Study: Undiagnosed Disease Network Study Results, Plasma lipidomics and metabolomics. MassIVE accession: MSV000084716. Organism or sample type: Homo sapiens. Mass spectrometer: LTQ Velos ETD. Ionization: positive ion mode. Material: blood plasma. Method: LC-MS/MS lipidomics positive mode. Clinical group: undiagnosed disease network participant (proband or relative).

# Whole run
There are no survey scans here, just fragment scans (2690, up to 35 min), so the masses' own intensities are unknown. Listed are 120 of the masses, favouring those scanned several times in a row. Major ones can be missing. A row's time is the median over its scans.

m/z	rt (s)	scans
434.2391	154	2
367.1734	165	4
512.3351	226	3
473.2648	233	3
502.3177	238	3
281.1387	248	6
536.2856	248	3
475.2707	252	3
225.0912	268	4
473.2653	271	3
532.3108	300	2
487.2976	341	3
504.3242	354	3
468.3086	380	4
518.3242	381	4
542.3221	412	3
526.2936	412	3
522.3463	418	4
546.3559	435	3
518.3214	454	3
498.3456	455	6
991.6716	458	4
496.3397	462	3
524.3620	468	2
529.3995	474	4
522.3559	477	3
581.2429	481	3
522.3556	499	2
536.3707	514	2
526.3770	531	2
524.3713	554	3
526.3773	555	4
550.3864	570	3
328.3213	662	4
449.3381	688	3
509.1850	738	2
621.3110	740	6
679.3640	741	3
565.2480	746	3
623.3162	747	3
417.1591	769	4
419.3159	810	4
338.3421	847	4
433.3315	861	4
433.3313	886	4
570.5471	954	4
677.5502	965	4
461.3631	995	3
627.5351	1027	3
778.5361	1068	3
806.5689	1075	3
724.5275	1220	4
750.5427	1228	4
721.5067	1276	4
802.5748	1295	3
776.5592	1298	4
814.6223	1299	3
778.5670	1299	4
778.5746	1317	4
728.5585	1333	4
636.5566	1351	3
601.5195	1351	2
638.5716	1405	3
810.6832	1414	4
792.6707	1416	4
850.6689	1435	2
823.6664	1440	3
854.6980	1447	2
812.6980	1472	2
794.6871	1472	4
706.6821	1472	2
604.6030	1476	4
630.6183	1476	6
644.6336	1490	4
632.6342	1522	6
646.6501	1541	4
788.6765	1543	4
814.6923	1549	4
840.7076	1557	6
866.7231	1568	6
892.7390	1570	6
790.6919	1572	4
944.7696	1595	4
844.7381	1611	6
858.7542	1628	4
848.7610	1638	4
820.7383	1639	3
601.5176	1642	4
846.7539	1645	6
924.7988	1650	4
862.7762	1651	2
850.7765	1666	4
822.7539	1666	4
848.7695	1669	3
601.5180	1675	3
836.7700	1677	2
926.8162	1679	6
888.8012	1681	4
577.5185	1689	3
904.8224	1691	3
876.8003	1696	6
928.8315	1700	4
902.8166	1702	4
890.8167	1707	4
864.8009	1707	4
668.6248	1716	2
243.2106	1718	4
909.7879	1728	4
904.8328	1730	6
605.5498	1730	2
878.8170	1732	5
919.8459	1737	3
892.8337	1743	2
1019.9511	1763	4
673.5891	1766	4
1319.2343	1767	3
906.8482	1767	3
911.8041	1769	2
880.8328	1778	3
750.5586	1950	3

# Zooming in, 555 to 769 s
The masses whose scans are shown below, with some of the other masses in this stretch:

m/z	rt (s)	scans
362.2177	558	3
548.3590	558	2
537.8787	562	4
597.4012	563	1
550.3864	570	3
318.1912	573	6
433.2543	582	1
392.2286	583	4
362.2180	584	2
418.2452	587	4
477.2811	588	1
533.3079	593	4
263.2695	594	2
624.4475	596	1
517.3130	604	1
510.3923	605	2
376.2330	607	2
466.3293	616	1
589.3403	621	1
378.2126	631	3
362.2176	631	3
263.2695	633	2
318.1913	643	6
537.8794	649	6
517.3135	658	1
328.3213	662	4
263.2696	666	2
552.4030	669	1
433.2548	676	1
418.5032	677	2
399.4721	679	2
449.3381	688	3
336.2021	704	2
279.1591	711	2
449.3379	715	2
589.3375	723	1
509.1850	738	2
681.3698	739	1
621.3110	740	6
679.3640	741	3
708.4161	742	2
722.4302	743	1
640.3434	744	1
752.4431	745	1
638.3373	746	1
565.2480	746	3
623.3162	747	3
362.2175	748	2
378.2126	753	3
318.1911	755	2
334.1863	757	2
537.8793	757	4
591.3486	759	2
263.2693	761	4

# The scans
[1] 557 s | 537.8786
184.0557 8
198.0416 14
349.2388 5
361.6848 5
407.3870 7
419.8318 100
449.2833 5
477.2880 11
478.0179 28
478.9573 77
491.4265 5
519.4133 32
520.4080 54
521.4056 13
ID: Likely inorganic or metal-containing ion. This scan alone may not settle the call. Confidence 0.77.

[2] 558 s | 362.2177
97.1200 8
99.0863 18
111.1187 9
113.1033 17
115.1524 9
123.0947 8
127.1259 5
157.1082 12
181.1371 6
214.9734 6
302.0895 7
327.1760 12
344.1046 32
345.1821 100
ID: The ion is C17H32NO7+. This scan alone may not settle the call.

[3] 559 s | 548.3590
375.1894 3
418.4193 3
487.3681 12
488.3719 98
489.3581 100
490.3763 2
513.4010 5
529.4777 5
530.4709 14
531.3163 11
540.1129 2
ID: Tentative composition C26H54NNaO7P+. What was isolated is the M+2 isotope of that ion.

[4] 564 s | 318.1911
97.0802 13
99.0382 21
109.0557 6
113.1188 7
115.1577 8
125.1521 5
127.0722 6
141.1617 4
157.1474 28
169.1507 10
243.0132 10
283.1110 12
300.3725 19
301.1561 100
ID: The ion is C15H28NO6+. This scan alone may not settle the call. Some main peaks are unassigned, so the spectrum may be mixed.

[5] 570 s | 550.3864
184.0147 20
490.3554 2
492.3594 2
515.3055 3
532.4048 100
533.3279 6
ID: The ion is C28H57NO7P+. This scan alone may not settle the call. Some main peaks are unassigned, so the spectrum may be mixed.

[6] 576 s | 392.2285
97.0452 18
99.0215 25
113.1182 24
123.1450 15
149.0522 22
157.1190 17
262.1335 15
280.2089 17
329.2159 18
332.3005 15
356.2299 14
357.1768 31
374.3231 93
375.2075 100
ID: Tentative composition C18H34NO8+. This scan alone may not settle the call.

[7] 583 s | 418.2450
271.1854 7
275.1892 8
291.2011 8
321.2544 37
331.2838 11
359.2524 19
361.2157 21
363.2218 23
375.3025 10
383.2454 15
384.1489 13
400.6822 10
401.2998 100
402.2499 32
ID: Tentative composition C20H36NO8+. This scan alone may not settle the call. Some main peaks are unassigned, so the spectrum may be mixed.

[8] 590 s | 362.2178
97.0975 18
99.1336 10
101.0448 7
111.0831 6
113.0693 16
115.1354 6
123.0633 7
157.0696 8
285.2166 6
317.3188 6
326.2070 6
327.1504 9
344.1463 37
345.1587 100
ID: Tentative composition C17H32NO7+. This scan alone may not settle the call.

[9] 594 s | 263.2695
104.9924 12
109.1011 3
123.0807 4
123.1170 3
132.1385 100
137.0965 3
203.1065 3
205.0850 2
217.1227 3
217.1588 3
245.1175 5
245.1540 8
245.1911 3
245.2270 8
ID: Tentative composition C14H35N2O2+. Confidence 0.74.
Annotated peaks:
  132.1385 C7H18NO+

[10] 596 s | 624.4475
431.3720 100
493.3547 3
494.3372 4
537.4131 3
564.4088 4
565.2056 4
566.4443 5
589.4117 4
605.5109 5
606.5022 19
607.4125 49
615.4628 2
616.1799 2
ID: Tentative composition C35H62NO8+. This scan alone may not settle the call. Confidence 0.77.
Annotated peaks:
  431.3720 C25H51O5+

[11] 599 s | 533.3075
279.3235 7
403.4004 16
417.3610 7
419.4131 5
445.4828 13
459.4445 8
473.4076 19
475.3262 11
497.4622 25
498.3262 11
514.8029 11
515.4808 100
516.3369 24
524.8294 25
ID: Tentative composition C28H46NaO8+. This scan alone may not settle the call.

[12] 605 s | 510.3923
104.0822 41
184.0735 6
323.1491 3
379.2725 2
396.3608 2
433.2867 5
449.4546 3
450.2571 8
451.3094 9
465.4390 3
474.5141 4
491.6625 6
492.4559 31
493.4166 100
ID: Tentative composition C26H57NO6P+. This scan alone may not settle the call.

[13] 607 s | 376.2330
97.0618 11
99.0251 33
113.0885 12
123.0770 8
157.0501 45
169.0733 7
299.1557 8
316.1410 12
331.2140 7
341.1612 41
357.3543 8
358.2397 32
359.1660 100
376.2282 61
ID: Low-mass fragments fit 157.0501 C7H9O4+. Formula: undetermined. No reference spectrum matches.

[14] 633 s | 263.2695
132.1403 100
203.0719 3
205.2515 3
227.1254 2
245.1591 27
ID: Tentative composition C14H35N2O2+. This scan alone may not settle the call. Some main peaks are unassigned, so the spectrum may be mixed.

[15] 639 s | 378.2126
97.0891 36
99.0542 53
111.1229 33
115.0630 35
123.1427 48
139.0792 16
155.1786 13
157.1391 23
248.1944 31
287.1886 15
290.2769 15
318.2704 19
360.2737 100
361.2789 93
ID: Formula: undetermined. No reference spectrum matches.

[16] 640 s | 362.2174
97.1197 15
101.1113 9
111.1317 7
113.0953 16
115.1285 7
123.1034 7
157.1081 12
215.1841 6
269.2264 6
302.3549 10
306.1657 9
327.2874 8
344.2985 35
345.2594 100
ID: The ion is C17H32NO7+. This scan alone may not settle the call.

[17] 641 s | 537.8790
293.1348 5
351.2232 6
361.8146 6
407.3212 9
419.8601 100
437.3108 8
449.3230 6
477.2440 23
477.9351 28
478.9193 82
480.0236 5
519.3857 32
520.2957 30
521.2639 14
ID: Likely inorganic or metal-containing ion. This scan alone may not settle the call. Confidence 0.78.

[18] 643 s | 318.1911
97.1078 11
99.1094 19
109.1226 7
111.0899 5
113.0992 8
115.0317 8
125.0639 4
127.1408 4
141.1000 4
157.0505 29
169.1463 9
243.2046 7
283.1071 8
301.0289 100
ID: The ion is C15H28NO6+. This scan alone may not settle the call. Some main peaks are unassigned, so the spectrum may be mixed.

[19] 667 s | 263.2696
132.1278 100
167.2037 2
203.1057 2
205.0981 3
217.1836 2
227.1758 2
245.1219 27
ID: Tentative composition C14H35N2O2+. This scan alone may not settle the call. Some main peaks are unassigned, so the spectrum may be mixed.

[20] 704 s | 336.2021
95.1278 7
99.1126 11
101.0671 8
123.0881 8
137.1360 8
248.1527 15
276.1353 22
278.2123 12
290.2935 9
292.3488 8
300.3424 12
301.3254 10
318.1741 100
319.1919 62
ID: Tentative composition C15H30NO7+. Another ion of the same compound would help confirm this.

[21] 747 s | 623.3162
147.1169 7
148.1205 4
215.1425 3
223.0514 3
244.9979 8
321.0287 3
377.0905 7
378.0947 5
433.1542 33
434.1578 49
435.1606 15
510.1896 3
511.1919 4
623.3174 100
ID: Tentative composition C33H51O7P2+. What was isolated is the M+2 isotope of that ion.

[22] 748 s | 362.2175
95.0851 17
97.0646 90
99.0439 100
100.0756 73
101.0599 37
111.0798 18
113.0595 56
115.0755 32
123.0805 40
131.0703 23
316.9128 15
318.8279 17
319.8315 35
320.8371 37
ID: The ion is C17H32NO7+. This scan alone may not settle the call. Confidence 0.95.
Annotated peaks:
  95.0851 C7H11+
  97.0646 C6H9O+
  99.0439 C5H7O2+
  101.0599 C5H9O2+
  111.0798 C7H11O+
  113.0595 C6H9O2+
  115.0755 C6H11O2+
  123.0805 C8H11O+
  131.0703 C6H11O3+

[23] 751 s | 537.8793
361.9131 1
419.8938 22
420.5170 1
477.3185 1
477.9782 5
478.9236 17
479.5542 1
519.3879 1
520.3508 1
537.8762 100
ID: Likely inorganic or metal-containing ion. Confidence 0.80.

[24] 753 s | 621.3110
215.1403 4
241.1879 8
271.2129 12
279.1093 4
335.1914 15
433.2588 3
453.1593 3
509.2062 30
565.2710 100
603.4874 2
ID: The ion is C33H51O7P2+. This scan alone may not settle the call. Some main peaks are unassigned, so the spectrum may be mixed.

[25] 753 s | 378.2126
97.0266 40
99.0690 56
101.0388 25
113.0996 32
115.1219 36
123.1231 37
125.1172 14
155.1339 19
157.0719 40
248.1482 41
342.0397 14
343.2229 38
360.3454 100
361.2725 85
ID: Tentative composition C17H32NO8+. This scan alone may not settle the call.

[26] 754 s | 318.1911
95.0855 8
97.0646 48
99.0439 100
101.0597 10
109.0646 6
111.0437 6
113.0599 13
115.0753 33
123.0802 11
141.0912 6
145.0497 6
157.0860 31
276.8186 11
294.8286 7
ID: Ion C15H28NO6+, likely [M+NH4]+ of C15H24O6; structure open. Confidence 0.87.
Annotated peaks:
  95.0855 C7H11+
  97.0646 C6H9O+
  99.0439 C5H7O2+
  101.0597 C5H9O2+
  109.0646 C7H9O+
  111.0437 C6H7O2+
  113.0599 C6H9O2+
  115.0753 C6H11O2+
  123.0802 C8H11O+
  141.0912 C8H13O2+
  145.0497 C6H9O4+
  157.0860 C8H13O3+
Chance of each structure for C15H24O6 [M+NH4]+:
  CC=COC1C(C2COC(C)(C)O2)OC2OC(C)(C)OC21 (0.11)
  none of these (0.89)

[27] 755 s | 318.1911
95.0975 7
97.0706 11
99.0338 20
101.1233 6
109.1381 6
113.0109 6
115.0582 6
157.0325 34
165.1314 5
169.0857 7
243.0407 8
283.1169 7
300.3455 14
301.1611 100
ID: Tentative composition C15H28NO6+. This scan alone may not settle the call.

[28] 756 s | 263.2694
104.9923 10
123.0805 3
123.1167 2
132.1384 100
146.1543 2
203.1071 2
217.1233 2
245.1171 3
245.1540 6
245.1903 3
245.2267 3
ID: Tentative composition C14H35N2O2+. Confidence 0.74.
Annotated peaks:
  132.1384 C7H18NO+

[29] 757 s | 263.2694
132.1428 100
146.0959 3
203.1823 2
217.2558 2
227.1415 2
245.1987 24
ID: Tentative composition C14H35N2O2+. This scan alone may not settle the call. Some main peaks are unassigned, so the spectrum may be mixed.

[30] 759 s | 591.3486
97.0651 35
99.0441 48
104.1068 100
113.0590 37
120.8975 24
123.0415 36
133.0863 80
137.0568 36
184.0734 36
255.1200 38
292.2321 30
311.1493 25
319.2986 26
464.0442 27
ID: Low-mass fragments fit 133.0863 C6H13O3+, 104.1068 C5H14NO+, 99.0441 C5H7O2+, 97.0651 C6H9O+. Formula: undetermined. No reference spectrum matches.

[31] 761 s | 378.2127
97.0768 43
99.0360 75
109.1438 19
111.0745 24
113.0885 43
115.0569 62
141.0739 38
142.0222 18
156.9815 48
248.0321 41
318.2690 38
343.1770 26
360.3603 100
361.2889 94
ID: Tentative composition C17H32NO8+. This scan alone may not settle the call. Some main peaks are unassigned, so the spectrum may be mixed.

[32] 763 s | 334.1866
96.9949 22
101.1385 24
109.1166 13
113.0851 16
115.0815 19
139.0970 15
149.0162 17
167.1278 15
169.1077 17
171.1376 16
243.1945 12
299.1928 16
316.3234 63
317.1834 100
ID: Low-mass fragments fit 171.1376 C10H19O2+. Formula: undetermined. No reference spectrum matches.

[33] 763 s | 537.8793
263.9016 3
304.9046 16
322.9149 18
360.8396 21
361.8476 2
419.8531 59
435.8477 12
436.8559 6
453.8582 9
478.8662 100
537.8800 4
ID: Likely inorganic or metal-containing ion. Confidence 0.80.

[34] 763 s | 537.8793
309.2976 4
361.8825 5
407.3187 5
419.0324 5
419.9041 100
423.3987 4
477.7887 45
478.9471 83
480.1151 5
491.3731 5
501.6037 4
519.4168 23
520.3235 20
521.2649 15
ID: Likely inorganic or metal-containing ion. This scan alone may not settle the call. Confidence 0.78.

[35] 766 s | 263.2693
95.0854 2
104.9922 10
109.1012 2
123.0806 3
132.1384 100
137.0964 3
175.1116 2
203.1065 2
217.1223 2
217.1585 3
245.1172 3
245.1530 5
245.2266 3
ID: Tentative composition C14H35N2O2+. Confidence 0.74.
Annotated peaks:
  132.1384 C7H18NO+

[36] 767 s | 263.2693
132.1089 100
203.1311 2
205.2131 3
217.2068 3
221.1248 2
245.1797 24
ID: Tentative composition C14H35N2O2+. This scan alone may not settle the call. Some main peaks are unassigned, so the spectrum may be mixed.

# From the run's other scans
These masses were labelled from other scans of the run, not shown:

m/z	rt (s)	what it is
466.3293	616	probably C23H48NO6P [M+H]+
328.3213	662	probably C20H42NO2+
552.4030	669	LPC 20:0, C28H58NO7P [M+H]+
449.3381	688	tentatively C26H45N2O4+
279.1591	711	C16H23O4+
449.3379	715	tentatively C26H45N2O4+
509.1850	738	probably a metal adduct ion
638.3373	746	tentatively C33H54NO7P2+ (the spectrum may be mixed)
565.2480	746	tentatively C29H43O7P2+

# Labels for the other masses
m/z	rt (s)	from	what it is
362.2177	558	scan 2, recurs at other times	probably C17H32NO7+ (perhaps background, or a peak's tail)
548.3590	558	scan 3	perhaps an isotope peak of C26H54NNaO7P+
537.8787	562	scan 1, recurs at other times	probably an inorganic or metal-containing ion (perhaps background, or a peak's tail)
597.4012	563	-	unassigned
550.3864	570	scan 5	probably C28H57NO7P+ (the spectrum may be mixed)
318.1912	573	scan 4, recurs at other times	probably C15H28NO6+ (the spectrum may be mixed) (perhaps background, or a peak's tail)
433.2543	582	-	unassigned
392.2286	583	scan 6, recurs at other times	tentatively C18H34NO8+ (perhaps background, or a peak's tail)
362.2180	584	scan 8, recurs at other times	tentatively C17H32NO7+ (perhaps background, or a peak's tail)
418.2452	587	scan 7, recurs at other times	tentatively C20H36NO8+ (the spectrum may be mixed) (perhaps background, or a peak's tail)
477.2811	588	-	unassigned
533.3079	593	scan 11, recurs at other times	tentatively C28H46NaO8+ (perhaps background, or a peak's tail)
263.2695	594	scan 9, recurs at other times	tentatively C14H35N2O2+ (perhaps background, or a peak's tail)
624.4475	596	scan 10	tentatively C35H62NO8+
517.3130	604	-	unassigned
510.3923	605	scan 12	tentatively C26H57NO6P+
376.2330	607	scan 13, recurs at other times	unassigned (perhaps background, or a peak's tail)
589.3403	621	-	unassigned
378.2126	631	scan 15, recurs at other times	unassigned (perhaps background, or a peak's tail)
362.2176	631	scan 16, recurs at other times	probably C17H32NO7+ (perhaps background, or a peak's tail)
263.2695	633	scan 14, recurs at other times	tentatively C14H35N2O2+ (the spectrum may be mixed) (perhaps background, or a peak's tail)
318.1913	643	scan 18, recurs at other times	probably C15H28NO6+ (the spectrum may be mixed) (perhaps background, or a peak's tail)
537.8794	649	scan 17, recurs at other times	probably an inorganic or metal-containing ion (perhaps background, or a peak's tail)
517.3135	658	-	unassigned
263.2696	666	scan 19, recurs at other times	tentatively C14H35N2O2+ (the spectrum may be mixed) (perhaps background, or a peak's tail)
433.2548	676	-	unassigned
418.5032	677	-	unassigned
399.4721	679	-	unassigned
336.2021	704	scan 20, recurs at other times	tentatively C15H30NO7+ (perhaps background, or a peak's tail)
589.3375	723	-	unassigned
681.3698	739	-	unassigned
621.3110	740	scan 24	probably C33H51O7P2+ (the spectrum may be mixed)
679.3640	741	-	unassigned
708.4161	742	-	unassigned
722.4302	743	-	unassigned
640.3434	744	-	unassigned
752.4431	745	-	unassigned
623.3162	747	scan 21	perhaps an isotope peak of C33H51O7P2+
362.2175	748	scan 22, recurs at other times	probably C17H32NO7+ (perhaps background, or a peak's tail)
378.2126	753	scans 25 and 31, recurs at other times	tentatively C17H32NO8+ (perhaps background, or a peak's tail)
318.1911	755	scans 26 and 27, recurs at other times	probably C15H24O6 [M+NH4]+ (perhaps background, or a peak's tail)
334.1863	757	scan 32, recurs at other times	unassigned (perhaps background, or a peak's tail)
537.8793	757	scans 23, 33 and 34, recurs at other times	probably an inorganic or metal-containing ion (perhaps background, or a peak's tail)
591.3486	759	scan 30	unassigned
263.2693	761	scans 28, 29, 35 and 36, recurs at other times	tentatively C14H35N2O2+ (perhaps background, or a peak's tail)